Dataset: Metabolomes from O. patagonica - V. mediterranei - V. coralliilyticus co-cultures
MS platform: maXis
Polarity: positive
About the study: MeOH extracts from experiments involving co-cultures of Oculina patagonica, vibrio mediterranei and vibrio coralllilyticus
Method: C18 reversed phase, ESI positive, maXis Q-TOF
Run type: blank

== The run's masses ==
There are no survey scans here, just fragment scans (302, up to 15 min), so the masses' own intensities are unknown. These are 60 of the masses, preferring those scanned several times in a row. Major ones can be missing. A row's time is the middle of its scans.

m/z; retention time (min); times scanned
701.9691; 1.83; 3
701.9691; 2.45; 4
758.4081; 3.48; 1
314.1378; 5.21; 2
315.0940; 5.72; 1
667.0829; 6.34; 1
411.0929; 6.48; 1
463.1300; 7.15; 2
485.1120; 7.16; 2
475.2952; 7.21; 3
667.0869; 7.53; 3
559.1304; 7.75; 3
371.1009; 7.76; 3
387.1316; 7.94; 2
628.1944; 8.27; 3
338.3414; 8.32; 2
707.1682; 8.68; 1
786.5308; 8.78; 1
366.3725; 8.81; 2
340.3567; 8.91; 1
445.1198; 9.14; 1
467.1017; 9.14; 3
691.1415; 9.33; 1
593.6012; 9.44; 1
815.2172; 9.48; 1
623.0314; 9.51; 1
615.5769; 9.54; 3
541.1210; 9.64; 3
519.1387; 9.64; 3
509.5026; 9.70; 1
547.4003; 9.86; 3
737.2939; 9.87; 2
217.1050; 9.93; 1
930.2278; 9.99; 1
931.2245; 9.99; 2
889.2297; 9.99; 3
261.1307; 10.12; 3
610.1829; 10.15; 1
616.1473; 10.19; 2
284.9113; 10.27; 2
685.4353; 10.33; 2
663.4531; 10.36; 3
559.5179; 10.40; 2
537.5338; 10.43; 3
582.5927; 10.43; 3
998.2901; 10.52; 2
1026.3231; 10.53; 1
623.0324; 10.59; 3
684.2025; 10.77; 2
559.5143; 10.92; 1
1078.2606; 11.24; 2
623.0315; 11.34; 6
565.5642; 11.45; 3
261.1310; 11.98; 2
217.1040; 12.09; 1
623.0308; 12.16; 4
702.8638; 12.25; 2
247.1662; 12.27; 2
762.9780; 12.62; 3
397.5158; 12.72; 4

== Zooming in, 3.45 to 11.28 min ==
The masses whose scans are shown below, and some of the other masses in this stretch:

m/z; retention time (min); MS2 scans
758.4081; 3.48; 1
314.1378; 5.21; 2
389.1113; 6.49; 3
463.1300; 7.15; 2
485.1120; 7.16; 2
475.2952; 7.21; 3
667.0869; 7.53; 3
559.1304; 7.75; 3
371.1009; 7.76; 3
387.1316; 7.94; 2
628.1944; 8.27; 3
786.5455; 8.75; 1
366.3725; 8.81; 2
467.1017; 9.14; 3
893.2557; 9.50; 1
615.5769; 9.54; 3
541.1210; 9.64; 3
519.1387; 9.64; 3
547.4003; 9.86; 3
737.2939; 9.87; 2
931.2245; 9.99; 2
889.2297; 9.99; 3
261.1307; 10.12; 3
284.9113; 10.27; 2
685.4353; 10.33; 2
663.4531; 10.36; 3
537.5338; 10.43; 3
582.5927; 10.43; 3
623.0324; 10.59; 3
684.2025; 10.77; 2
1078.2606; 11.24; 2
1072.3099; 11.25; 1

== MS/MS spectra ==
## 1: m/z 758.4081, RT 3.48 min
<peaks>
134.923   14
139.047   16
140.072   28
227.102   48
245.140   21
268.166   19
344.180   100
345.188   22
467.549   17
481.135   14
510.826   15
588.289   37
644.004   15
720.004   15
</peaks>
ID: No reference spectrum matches. Candidate ion formulas, none certain: C41H60NO12+ 0.09. By mass alone: 140.072 C7H10NO2+.

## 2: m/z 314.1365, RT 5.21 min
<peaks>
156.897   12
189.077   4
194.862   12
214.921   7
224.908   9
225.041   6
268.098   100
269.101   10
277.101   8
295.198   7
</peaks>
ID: [M+H]+ of C18H19NO4; best candidate, uncertain: Coumarin 314, CCOC(=O)c1cc2cc3c4c(c2oc1=O)CCCN4CCC3.
Peak formulas, by exact mass: m/z 268.098 C16H14NO3+ loss of C2H6O
Chance of each structure for C18H19NO4 [M+H]+: 0.69 Coumarin 314, CCOC(=O)c1cc2cc3c4c(c2oc1=O)CCCN4CCC3; 0.31 none of these

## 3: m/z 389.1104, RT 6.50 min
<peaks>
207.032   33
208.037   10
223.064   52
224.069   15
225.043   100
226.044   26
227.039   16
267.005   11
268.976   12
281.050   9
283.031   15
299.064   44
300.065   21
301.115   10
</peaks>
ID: Likely siloxane background ion.

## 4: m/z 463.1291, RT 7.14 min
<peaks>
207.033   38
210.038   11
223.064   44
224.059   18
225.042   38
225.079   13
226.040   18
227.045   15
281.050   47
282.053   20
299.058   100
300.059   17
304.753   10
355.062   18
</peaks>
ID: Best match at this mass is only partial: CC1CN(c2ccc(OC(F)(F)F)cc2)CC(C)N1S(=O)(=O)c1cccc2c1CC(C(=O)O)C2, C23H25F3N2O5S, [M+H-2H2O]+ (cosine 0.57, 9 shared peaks). No confident formula.

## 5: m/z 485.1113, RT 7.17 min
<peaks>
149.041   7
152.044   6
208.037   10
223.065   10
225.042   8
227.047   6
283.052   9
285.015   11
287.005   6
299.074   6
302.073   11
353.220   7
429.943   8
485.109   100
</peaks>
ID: Tentative composition C23H21F3N2NaO3S+. This ion alone may not settle the call.

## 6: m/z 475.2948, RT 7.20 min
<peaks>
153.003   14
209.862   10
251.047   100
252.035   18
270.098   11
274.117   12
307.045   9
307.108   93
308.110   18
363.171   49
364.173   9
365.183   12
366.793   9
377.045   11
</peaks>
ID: [M+H]+ of C28H43O4P; best candidate, uncertain: bis(2,4-ditert-butylphenyl) hydrogen phosphate, CC(C)(C)c1ccc(OP(=O)(O)Oc2ccc(C(C)(C)C)cc2C(C)(C)C)c(C(C)(C)C)c1.
Peak formulas, by exact mass: m/z 251.047 C12H12O4P+; m/z 307.108 C16H20O4P+ loss of C12H24; m/z 363.171 C20H28O4P+ loss of C8H16
Chance of each structure for C28H43O4P [M+H]+: 0.67 bis(2,4-ditert-butylphenyl) hydrogen phosphate, CC(C)(C)c1ccc(OP(=O)(O)Oc2ccc(C(C)(C)C)cc2C(C)(C)C)c(C(C)(C)C)c1; 0.33 none of these

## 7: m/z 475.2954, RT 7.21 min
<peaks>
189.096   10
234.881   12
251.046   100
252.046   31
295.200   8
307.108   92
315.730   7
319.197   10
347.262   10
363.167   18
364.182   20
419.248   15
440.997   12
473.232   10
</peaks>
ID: [M+H]+ of C28H43O4P; best candidate, uncertain: bis(2,4-ditert-butylphenyl) hydrogen phosphate, CC(C)(C)c1ccc(OP(=O)(O)Oc2ccc(C(C)(C)C)cc2C(C)(C)C)c(C(C)(C)C)c1. Likely class: Organic phosphoric acids and derivatives. A better scan would help confirm this.
Peak formulas, by exact mass: m/z 251.046 C12H12O4P+; m/z 307.108 C16H20O4P+ loss of C12H24
Chance of each structure for C28H43O4P [M+H]+: 0.65 bis(2,4-ditert-butylphenyl) hydrogen phosphate, CC(C)(C)c1ccc(OP(=O)(O)Oc2ccc(C(C)(C)C)cc2C(C)(C)C)c(C(C)(C)C)c1; 0.35 none of these

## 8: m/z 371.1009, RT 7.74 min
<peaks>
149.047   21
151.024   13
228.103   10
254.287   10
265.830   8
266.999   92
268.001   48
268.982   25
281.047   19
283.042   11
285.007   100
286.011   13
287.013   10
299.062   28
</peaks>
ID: Likely siloxane background ion.

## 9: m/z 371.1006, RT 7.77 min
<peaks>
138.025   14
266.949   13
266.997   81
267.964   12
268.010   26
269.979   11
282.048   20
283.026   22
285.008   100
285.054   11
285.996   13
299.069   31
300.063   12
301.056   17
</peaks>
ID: Likely siloxane background ion. A better scan would help confirm this.

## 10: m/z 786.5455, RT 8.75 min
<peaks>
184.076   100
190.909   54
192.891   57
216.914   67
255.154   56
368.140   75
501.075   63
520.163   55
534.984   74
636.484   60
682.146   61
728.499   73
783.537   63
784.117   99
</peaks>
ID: Tentative composition C44H78NNaO7P+. This ion alone may not settle the call.

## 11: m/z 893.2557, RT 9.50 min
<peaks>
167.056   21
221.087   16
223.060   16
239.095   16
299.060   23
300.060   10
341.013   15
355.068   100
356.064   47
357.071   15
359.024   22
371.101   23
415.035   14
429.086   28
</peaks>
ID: Likely siloxane background ion.

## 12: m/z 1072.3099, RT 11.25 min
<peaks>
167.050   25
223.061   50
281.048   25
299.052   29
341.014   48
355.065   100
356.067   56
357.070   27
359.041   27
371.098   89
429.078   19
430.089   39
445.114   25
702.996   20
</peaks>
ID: Likely siloxane background ion. A better scan would help confirm this.

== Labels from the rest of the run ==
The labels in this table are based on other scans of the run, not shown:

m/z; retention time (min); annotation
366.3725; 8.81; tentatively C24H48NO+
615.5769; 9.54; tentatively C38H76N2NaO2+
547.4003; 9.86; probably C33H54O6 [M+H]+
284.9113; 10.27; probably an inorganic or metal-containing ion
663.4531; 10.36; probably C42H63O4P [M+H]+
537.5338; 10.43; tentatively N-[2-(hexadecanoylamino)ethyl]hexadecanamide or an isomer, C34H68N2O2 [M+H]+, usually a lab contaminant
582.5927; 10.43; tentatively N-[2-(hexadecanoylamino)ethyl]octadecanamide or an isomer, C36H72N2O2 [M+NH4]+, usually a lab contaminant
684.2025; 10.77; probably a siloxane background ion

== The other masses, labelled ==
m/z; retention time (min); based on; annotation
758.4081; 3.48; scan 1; unknown
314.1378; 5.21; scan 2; tentatively Coumarin 314, C18H19NO4 [M+H]+, usually a lab contaminant
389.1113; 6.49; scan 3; probably a siloxane background ion
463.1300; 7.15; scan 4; unknown
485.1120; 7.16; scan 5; tentatively C23H21F3N2NaO3S+
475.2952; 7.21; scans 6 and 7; tentatively bis(2,4-ditert-butylphenyl) hydrogen phosphate, C28H43O4P [M+H]+, usually a lab contaminant
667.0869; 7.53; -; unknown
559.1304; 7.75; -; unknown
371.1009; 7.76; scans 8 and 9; probably a siloxane background ion
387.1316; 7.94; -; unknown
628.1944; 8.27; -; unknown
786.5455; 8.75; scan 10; tentatively C44H78NNaO7P+
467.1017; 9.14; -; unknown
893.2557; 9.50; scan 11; probably a siloxane background ion
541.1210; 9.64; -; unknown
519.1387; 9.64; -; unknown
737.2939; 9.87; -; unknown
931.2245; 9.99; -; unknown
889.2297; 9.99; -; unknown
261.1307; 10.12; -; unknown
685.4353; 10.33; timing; probably [M+Na]+ of the molecule that gives 663.4531 (C42H63O4P)
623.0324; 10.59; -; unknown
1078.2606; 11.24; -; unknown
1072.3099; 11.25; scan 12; probably a siloxane background ion

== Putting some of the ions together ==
- At 10.36 min, 2 masses probably come from one molecule, C42H63O4P: 663.4531 [M+H]+ and 685.4353 [M+Na]+.